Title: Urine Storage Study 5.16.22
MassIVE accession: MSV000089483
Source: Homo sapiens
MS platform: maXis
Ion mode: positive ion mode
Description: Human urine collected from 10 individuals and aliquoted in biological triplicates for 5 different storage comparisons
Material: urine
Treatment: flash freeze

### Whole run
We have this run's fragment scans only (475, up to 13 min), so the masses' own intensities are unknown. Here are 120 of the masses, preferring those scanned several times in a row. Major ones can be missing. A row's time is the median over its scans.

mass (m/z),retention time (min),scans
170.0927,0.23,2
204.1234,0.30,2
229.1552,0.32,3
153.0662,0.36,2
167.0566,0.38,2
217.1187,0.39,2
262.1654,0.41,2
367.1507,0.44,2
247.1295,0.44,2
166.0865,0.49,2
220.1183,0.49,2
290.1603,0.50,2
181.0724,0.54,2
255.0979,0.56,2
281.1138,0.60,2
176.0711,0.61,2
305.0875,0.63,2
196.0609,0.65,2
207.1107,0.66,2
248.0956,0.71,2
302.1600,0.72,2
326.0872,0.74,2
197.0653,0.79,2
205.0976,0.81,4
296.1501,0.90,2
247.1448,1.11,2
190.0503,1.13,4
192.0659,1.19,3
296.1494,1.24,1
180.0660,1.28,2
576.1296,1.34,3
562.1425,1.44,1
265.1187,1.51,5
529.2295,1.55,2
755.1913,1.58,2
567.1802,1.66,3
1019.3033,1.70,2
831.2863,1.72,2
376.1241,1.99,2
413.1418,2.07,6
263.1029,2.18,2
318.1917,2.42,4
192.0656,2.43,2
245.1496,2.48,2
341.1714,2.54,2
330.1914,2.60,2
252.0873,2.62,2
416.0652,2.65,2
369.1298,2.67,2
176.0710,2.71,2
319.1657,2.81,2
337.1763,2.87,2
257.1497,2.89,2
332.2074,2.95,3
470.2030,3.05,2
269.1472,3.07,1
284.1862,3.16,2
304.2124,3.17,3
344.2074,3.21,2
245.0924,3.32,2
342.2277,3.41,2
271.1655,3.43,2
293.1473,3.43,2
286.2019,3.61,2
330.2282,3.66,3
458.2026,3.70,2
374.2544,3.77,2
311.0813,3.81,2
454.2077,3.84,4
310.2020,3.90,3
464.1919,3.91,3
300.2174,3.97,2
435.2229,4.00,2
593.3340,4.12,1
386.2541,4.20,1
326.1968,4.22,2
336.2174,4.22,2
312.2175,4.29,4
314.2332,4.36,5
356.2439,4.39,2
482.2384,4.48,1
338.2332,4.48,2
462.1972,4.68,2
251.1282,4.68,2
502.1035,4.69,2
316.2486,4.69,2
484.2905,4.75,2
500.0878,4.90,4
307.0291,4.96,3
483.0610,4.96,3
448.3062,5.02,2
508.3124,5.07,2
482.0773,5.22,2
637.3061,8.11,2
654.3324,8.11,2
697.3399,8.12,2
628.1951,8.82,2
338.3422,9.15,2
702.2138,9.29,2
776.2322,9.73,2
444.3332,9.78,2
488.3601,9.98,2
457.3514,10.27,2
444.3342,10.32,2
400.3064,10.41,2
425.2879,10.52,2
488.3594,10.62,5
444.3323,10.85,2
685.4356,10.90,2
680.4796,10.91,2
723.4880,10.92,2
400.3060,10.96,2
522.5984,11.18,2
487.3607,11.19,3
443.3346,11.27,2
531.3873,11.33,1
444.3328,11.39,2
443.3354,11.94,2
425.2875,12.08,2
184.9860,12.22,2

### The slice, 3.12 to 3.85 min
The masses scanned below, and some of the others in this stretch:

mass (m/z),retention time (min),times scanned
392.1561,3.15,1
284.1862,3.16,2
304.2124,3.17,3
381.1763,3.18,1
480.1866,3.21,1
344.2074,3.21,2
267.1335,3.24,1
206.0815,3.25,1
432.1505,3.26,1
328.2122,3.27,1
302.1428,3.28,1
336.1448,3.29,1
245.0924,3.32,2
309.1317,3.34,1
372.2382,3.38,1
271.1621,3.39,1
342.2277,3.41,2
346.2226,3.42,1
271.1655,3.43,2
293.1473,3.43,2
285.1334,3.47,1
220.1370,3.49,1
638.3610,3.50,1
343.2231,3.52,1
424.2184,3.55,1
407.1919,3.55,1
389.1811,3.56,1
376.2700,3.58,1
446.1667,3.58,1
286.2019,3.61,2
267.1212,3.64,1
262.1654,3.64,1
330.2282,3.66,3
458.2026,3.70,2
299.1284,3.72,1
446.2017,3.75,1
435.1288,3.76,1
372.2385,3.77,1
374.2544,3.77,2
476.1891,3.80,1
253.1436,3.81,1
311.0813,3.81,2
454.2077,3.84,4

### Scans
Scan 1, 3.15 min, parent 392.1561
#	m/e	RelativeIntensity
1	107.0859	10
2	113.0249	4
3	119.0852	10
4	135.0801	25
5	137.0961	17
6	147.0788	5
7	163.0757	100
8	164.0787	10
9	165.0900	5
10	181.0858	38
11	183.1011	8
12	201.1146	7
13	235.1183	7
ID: Ion C16H26NO10+, likely [M+NH4]+ of C16H22O10; structure open. Confidence 0.98.
Peaks: 235.1183 C10H19O6+; 183.1011 C10H15O3+; 181.0858 C10H13O3+; 163.0757 C10H11O2+; 137.0961 C9H13O+; 135.0801 C9H11O+; 119.0852 C9H11+; 107.0859 C8H11+

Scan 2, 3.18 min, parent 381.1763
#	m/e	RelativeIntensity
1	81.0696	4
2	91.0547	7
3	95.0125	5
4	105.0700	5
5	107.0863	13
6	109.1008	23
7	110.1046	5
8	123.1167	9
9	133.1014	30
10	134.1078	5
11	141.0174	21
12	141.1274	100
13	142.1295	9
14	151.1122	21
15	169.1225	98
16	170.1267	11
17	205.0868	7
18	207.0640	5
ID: Ion C16H29O10+, likely [M+H]+ of C16H28O10; structure open. Confidence 0.96.
Peaks: 205.0868 C12H13O3+; 169.1225 C10H17O2+; 151.1122 C10H15O+; 141.1274 C9H17O+; 141.0174 C6H5O4+; 133.1014 C10H13+; 123.1167 C9H15+; 109.1008 C8H13+; 107.0863 C8H11+; 105.0700 C8H9+; 95.0125 C5H3O2+; 91.0547 C7H7+; 81.0696 C6H9+

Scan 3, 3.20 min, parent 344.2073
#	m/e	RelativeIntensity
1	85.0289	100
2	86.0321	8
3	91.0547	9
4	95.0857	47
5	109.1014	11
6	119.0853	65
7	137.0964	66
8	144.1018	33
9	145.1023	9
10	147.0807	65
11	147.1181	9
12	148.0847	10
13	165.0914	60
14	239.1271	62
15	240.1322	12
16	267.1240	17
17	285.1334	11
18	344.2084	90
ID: acylcarnitine; CAR 10:2;O2; C17H29NO6; [M+H]+.
Peaks: 344.2084 C17H30NO6+ (precursor); 285.1334 C14H21O6+ (loss of C3H9N); 267.1240 C14H19O5+; 239.1271 C13H19O4+; 165.0914 C10H13O2+; 147.0807 C10H11O+; 144.1018 C7H14NO2+; 137.0964 C9H13O+; 119.0853 C9H11+; 109.1014 C8H13+; 95.0857 C7H11+; 91.0547 C7H7+; 85.0289 C4H5O2+

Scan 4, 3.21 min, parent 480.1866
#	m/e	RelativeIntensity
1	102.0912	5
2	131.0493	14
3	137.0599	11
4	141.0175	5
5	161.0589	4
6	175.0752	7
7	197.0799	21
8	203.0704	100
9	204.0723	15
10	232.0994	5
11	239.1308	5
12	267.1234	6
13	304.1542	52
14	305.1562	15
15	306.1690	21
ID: Mass differences fit C6H8O6 to 304.1542. Fragments with one fitting formula: 137.0599 C8H9O2+.

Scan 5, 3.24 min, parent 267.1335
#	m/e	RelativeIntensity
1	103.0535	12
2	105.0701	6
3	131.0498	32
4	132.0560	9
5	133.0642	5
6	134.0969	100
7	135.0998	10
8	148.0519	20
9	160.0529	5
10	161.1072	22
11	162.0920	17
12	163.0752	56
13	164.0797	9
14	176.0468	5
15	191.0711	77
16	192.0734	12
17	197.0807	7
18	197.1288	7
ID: Fragments with one fitting formula: 161.1072 C10H13N2+, 134.0969 C9H12N+, 105.0701 C8H9+.

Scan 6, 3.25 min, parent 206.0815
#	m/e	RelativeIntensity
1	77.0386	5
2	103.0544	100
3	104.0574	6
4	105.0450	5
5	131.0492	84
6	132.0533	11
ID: Best ion formula, uncertain: C11H12NO3+. The call may need more than this one scan. Confidence 0.75.
Peaks: 131.0492 C9H7O+ (loss of C2H5NO2); 103.0544 C8H7+; 77.0386 C6H5+

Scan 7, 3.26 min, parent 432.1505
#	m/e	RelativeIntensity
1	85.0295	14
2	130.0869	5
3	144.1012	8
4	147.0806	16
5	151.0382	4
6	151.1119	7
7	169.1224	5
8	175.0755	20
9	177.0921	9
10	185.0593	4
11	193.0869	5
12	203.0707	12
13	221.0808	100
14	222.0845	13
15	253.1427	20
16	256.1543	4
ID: Ion C18H26NO11+, likely [M+NH4]+ of C18H22O11; structure open. Confidence 0.98.
Peaks: 256.1543 C13H22NO4+; 221.0808 C12H13O4+; 203.0707 C12H11O3+; 193.0869 C11H13O3+; 185.0593 C12H9O2+; 177.0921 C11H13O2+; 175.0755 C11H11O2+; 169.1224 C10H17O2+; 151.1119 C10H15O+; 151.0382 C8H7O3+; 147.0806 C10H11O+

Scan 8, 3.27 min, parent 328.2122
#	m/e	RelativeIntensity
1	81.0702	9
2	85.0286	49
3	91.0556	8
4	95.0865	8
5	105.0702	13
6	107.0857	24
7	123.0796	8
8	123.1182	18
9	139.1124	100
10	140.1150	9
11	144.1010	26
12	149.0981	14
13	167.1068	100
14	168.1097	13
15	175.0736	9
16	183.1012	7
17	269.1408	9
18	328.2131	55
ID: acylcarnitine; CAR 10:2;O; C17H29NO5; [M+H]+. Only the carbons, unsaturation and extra oxygens of the chain are known.
Peaks: 328.2131 C17H30NO5+ (precursor); 183.1012 C10H15O3+; 167.1068 C10H15O2+; 139.1124 C9H15O+; 107.0857 C8H11+; 105.0702 C8H9+; 95.0865 C7H11+; 85.0286 C4H5O2+; 81.0702 C6H9+

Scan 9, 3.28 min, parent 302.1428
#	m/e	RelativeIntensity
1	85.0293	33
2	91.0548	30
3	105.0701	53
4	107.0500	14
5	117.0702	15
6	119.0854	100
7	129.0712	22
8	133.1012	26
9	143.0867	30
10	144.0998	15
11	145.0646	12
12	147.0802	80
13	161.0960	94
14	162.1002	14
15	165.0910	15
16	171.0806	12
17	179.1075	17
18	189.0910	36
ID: Best ion formula, uncertain: C14H24NO4S+. Confidence 0.50.
Peaks: 189.0910 C12H13O2+; 179.1075 C11H15O2+; 171.0806 C12H11O+; 165.0910 C10H13O2+; 161.0960 C11H13O+; 147.0802 C10H11O+; 145.0646 C10H9O+; 133.1012 C10H13+; 119.0854 C9H11+; 117.0702 C9H9+; 107.0500 C7H7O+; 105.0701 C8H9+; 91.0548 C7H7+; 85.0293 C4H5O2+

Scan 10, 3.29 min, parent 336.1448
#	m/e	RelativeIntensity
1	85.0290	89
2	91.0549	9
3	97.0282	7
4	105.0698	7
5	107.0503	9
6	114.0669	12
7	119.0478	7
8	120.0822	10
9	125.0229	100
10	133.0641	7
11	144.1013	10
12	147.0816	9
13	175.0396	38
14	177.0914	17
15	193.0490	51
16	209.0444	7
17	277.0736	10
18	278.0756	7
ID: Ion C17H22NO6+, likely [M+H]+ of C17H21NO6; structure open. Confidence 0.77.
Peaks: 209.0444 C10H9O5+; 193.0490 C10H9O4+; 177.0914 C11H13O2+; 175.0396 C10H7O3+; 144.1013 C7H14NO2+; 133.0641 C9H9O+; 125.0229 C6H5O3+; 105.0698 C8H9+; 97.0282 C5H5O2+; 91.0549 C7H7+; 85.0290 C4H5O2+
Candidates for C17H21NO6 [M+H]+, with the chance of each: C[N+](C)(C)CC(CC(=O)[O-])OC(=O)c1ccc(Cc2ccco2)o1 (in silico): 17%; C[N+](C)(C)CC(CC(=O)[O-])OC(=O)C=CC=CC(=O)c1ccco1 (in silico): 3%; none of these: 80%

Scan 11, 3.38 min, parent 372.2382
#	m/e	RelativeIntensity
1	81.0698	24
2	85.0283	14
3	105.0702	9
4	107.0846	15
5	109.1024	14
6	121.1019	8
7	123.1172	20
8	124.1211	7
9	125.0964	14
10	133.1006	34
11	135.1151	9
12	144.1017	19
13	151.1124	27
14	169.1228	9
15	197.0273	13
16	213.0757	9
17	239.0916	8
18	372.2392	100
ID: Fragments are those of a acylcarnitine. Mass fits CAR 12:2;O2, C19H33NO6, as [M+H]+. The places of the oxygens and of any double bond are not determined.
Peaks: 372.2392 C19H34NO6+ (precursor); 213.0757 C10H13O5+; 169.1228 C10H17O2+; 151.1124 C10H15O+; 144.1017 C7H14NO2+; 133.1006 C10H13+; 125.0964 C8H13O+; 123.1172 C9H15+; 121.1019 C9H13+; 105.0702 C8H9+; 85.0283 C4H5O2+; 81.0698 C6H9+

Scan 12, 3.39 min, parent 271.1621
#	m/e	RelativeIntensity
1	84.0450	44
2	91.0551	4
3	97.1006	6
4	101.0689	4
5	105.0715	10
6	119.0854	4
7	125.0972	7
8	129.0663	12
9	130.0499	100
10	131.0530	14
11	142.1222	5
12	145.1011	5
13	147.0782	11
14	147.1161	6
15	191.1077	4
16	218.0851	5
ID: Not annotated.

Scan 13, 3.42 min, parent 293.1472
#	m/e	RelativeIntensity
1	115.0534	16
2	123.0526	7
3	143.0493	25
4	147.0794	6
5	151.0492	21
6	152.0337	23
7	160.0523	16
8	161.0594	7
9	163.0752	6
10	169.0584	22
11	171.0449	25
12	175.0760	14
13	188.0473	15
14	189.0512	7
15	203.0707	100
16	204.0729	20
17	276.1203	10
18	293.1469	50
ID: Probably FA 8:1 amide of glutamine, C13H22N2O4, as [M+Na]+. Confidence 0.79.
Peaks: 293.1469 C13H22N2NaO4+ (precursor); 276.1203 C13H19NNaO4+ (loss of NH3); 175.0760 C11H11O2+; 169.0584 C5H10N2NaO3+; 163.0752 C10H11O2+; 161.0594 C10H9O2+; 160.0523 C10H8O2+•; 152.0337 C7H6NO3+; 143.0493 C10H7O+; 123.0526 C4H8N2NaO+; 115.0534 C9H7+

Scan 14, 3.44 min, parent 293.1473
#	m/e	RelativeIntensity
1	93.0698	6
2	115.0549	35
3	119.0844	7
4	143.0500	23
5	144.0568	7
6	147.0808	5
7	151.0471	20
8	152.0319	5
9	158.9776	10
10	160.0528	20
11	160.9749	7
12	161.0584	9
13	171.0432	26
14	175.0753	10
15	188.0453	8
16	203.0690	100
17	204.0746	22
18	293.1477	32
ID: Ion C13H22N2NaO4+, likely [M+Na]+ of C13H22N2O4; structure open. A better scan would help confirm this. Confidence 0.90.
Peaks: 293.1477 C13H22N2NaO4+ (precursor); 203.0690 C10H12NaO3+ (loss of C3H10N2O); 175.0753 C11H11O2+; 160.0528 C10H8O2+•; 152.0319 C5H7NNaO3+; 151.0471 C5H8N2NaO2+; 147.0808 C10H11O+; 143.0500 C10H7O+; 115.0549 C9H7+; 93.0698 C7H9+

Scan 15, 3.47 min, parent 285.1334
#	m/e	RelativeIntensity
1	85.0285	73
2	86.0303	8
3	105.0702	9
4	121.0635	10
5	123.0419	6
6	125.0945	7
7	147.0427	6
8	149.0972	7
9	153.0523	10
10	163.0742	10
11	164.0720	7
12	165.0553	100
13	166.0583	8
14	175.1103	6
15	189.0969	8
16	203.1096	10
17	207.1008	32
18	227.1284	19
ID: [M+H]+ of C14H20O6; best candidate, uncertain: Cc1c(CCCC(C)O)oc(CCC(=O)O)c1C(=O)O. A better scan would help confirm this. Confidence 0.53.
Peaks: 227.1284 C12H19O4+ (loss of C2H2O2); 207.1008 C12H15O3+ (loss of C2H6O3); 165.0553 C9H9O3+; 149.0972 C10H13O+; 105.0702 C8H9+; 85.0285 C4H5O2+
Candidates for C14H20O6 [M+H]+, with the chance of each: Cc1c(CCCC(C)O)oc(CCC(=O)O)c1C(=O)O: 53%; none of these: 47%

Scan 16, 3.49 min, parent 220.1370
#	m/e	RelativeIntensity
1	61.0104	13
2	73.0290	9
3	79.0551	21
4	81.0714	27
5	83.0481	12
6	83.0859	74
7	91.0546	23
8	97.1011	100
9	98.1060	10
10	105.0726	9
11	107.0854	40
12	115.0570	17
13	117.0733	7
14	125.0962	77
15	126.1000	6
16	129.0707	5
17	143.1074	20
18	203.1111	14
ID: Best ion formula, uncertain: C10H22NO2S+. The call may need more than this one scan. Confidence 0.80.
Peaks: 203.1111 C10H19O2S+ (loss of NH3); 143.1074 C8H15O2+ (loss of C2H7NS); 125.0962 C8H13O+; 117.0733 C6H13S+; 115.0570 C6H11S+; 107.0854 C8H11+; 105.0726 C5H13S+; 97.1011 C7H13+; 91.0546 C7H7+; 83.0859 C6H11+; 79.0551 C6H7+; 73.0290 C3H5O2+; 61.0104 C2H5S+

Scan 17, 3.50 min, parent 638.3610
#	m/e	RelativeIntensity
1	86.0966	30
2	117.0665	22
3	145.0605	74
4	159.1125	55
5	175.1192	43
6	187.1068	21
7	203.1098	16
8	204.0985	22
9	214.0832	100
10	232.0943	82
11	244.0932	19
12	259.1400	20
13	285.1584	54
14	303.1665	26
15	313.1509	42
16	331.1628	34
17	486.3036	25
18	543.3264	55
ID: Fragments with one fitting formula: 159.1125 C7H15N2O2+, 145.0605 C5H9N2O3+, 117.0665 C4H9N2O2+, 86.0966 C5H12N+. Often a marker: 86.0966 (leucine or isoleucine immonium); isomers are possible.

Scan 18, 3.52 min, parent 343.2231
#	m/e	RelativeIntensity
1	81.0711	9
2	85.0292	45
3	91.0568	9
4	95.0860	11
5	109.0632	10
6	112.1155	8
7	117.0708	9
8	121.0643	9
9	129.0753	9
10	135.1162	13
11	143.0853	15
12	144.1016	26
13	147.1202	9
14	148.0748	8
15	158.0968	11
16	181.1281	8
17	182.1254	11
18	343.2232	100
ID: Best ion formula, uncertain: C17H31N2O5+.

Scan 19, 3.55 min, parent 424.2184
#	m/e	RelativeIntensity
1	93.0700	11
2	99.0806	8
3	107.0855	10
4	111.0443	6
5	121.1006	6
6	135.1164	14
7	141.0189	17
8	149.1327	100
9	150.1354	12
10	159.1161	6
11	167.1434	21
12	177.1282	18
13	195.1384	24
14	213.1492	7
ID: Ion C18H34NO10+, likely [M+NH4]+ of C18H30O10; structure open. Confidence 0.99.
Peaks: 213.1492 C12H21O3+; 195.1384 C12H19O2+; 177.1282 C12H17O+; 167.1434 C11H19O+; 159.1161 C12H15+; 149.1327 C11H17+; 141.0189 C6H5O4+; 135.1164 C10H15+; 121.1006 C9H13+; 111.0443 C6H7O2+; 107.0855 C8H11+; 99.0806 C6H11O+; 93.0700 C7H9+

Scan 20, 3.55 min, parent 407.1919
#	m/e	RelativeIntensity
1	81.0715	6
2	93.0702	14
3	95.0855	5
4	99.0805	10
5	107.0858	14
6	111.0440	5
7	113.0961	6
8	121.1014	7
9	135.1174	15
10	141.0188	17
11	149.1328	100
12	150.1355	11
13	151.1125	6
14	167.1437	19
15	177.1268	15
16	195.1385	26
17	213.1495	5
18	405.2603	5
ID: Elutes with scan 19, and the two masses fit one molecule, C18H30O10, as [M+NH4]+ there and [M+H]+ here. The ion is then C18H31O10+.
Peaks: 213.1495 C12H21O3+; 195.1385 C12H19O2+; 177.1268 C12H17O+; 167.1437 C11H19O+; 151.1125 C10H15O+; 149.1328 C11H17+; 141.0188 C6H5O4+; 135.1174 C10H15+; 121.1014 C9H13+; 113.0961 C7H13O+; 111.0440 C6H7O2+; 107.0858 C8H11+; 99.0805 C6H11O+; 95.0855 C7H11+; 93.0702 C7H9+

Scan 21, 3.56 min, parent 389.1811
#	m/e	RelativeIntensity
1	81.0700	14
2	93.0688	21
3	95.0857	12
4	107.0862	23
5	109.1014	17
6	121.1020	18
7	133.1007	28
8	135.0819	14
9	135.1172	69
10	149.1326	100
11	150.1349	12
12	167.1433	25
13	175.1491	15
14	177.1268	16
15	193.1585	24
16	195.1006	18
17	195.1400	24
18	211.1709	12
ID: Best ion formula, uncertain: C18H29O9+. Confidence 0.90.
Peaks: 193.1585 C13H21O+; 177.1268 C12H17O+; 175.1491 C13H19+; 167.1433 C11H19O+; 149.1326 C11H17+; 135.1172 C10H15+; 133.1007 C10H13+; 121.1020 C9H13+; 109.1014 C8H13+; 107.0862 C8H11+; 95.0857 C7H11+; 81.0700 C6H9+

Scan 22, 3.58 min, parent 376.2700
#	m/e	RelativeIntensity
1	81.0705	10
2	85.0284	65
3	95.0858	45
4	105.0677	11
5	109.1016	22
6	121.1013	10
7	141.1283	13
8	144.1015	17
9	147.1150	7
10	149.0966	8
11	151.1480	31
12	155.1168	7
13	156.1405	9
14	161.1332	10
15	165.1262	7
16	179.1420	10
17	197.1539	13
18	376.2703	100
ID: Fragments are those of a acylcarnitine. Mass fits CAR 12:0;O2, C19H37NO6, as [M+H]+.
Peaks: 376.2703 C19H38NO6+ (precursor); 197.1539 C12H21O2+; 161.1332 C12H17+; 151.1480 C11H19+; 149.0966 C10H13O+; 144.1015 C7H14NO2+; 141.1283 C9H17O+; 121.1013 C9H13+; 109.1016 C8H13+; 95.0858 C7H11+; 85.0284 C4H5O2+; 81.0705 C6H9+

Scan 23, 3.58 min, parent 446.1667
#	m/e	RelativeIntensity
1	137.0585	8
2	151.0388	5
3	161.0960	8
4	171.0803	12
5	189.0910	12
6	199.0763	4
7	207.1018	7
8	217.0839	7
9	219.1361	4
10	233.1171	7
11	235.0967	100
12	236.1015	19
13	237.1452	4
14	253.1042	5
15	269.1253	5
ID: Ion C19H28NO11+, likely [M+NH4]+ of C19H24O11; structure open. Confidence 0.89.
Peaks: 235.0967 C13H15O4+; 233.1171 C14H17O3+; 207.1018 C12H15O3+; 199.0763 C13H11O2+; 189.0910 C12H13O2+; 171.0803 C12H11O+; 161.0960 C11H13O+; 151.0388 C8H7O3+

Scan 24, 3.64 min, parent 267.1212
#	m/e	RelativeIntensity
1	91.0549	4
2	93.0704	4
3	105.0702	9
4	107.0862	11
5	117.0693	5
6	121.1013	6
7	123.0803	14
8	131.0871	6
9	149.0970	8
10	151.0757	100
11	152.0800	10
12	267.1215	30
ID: Ion C12H20NaO5+, likely [M+Na]+ of C12H20O5; structure open. This ion alone may not settle the call. Confidence 0.82.
Peaks: 267.1215 C12H20NaO5+ (precursor); 151.0757 C9H11O2+; 149.0970 C10H13O+; 123.0803 C8H11O+; 121.1013 C9H13+; 117.0693 C9H9+; 107.0862 C8H11+; 105.0702 C8H9+; 93.0704 C7H9+; 91.0549 C7H7+

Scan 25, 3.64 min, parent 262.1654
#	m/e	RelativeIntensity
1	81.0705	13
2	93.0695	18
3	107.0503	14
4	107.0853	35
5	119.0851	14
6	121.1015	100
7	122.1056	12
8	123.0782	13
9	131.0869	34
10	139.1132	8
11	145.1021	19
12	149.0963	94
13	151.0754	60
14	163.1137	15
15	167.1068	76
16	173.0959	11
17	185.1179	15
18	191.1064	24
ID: Elutes with scan 24, and together they fit one molecule, C12H20O5, as [M+Na]+ there and [M+NH4]+ here. So this ion is probably C12H24NO5+.
Peaks: 191.1064 C12H15O2+; 185.1179 C10H17O3+ (loss of C2H7NO2); 173.0959 C12H13O+; 167.1068 C10H15O2+; 151.0754 C9H11O2+; 149.0963 C10H13O+; 145.1021 C11H13+; 121.1015 C9H13+; 119.0851 C9H11+; 107.0853 C8H11+; 93.0695 C7H9+; 81.0705 C6H9+

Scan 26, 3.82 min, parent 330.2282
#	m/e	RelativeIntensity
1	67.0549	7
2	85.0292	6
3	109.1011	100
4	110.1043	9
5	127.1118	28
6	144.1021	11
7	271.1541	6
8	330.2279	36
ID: Ion C17H32NO5+, likely [M+H]+ of C17H31NO5; structure open. Confidence 0.89.
Peaks: 330.2279 C17H32NO5+ (precursor); 271.1541 C14H23O5+ (loss of C3H9N); 144.1021 C7H14NO2+; 127.1118 C8H15O+; 109.1011 C8H13+; 85.0292 C4H5O2+; 67.0549 C5H7+

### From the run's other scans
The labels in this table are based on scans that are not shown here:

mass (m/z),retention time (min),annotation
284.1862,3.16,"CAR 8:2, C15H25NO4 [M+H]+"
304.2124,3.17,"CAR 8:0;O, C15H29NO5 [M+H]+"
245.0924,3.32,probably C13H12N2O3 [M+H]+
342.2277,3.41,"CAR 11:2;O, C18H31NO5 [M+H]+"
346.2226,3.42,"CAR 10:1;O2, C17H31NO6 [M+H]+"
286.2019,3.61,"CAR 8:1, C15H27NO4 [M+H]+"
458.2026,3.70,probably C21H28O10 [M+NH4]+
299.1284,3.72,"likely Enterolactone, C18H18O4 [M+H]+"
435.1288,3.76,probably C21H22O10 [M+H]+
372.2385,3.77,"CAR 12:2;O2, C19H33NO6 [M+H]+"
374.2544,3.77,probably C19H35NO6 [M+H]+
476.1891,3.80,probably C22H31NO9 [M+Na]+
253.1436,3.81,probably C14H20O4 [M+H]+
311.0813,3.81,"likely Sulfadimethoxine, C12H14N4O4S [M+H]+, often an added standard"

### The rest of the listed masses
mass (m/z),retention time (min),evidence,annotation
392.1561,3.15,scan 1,probably C16H22O10 [M+NH4]+
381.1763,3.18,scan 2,probably C16H28O10 [M+H]+
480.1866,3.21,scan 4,not assigned
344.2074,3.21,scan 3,"CAR 10:2;O2, C17H29NO6 [M+H]+"
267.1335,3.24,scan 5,not assigned
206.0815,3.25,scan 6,tentatively C11H12NO3+
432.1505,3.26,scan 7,probably C18H22O11 [M+NH4]+
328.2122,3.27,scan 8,"CAR 10:2;O, C17H29NO5 [M+H]+"
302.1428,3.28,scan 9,tentatively C14H24NO4S+
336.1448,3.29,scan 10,probably C17H21NO6 [M+H]+
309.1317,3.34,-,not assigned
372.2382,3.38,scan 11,"CAR 12:2;O2, C19H33NO6 [M+H]+"
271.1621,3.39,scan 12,not assigned
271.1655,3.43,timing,probably [M+H]+ of the molecule that gives 293.1473 (likely FA 8:1 amide of glutamine)
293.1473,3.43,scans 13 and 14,"likely FA 8:1 amide of glutamine, C13H22N2O4 [M+Na]+"
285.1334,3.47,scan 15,"tentatively Cc1c(CCCC(C)O)oc(CCC(=O)O)c1C(=O)O, C14H20O6 [M+H]+"
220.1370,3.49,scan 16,tentatively C10H22NO2S+
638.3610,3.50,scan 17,not assigned
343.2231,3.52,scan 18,tentatively C17H31N2O5+
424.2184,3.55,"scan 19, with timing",probably [M+NH4]+ of the molecule that gives 407.1919 (C18H30O10)
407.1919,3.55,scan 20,probably C18H30O10 [M+H]+
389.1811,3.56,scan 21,tentatively C18H29O9+
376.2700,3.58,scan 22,"CAR 12:0;O2, C19H37NO6 [M+H]+"
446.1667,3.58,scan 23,probably C19H24O11 [M+NH4]+
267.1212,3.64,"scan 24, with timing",probably [M+Na]+ of the molecule that gives 262.1654 (C12H20O5)
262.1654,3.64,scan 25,probably C12H20O5 [M+NH4]+
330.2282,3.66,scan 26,probably C17H31NO5 [M+H]+
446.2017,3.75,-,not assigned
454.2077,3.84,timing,probably [M+H]+ of the molecule that gives 476.1891 (C22H31NO9)

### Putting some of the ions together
- At 3.43 min, 2 masses probably come from one molecule, likely FA 8:1 amide of glutamine (C13H22N2O4): 293.1473 [M+Na]+ and 271.1655 [M+H]+.
- At 3.55 min, 2 masses probably come from one molecule, C18H30O10: 407.1919 [M+H]+ and 424.2184 [M+NH4]+.
- At 3.64 min, 2 masses probably come from one molecule, C12H20O5: 262.1654 [M+NH4]+ and 267.1212 [M+Na]+.
- At 3.80 min, 2 masses probably come from one molecule, C22H31NO9: 476.1891 [M+Na]+ and 454.2077 [M+H]+.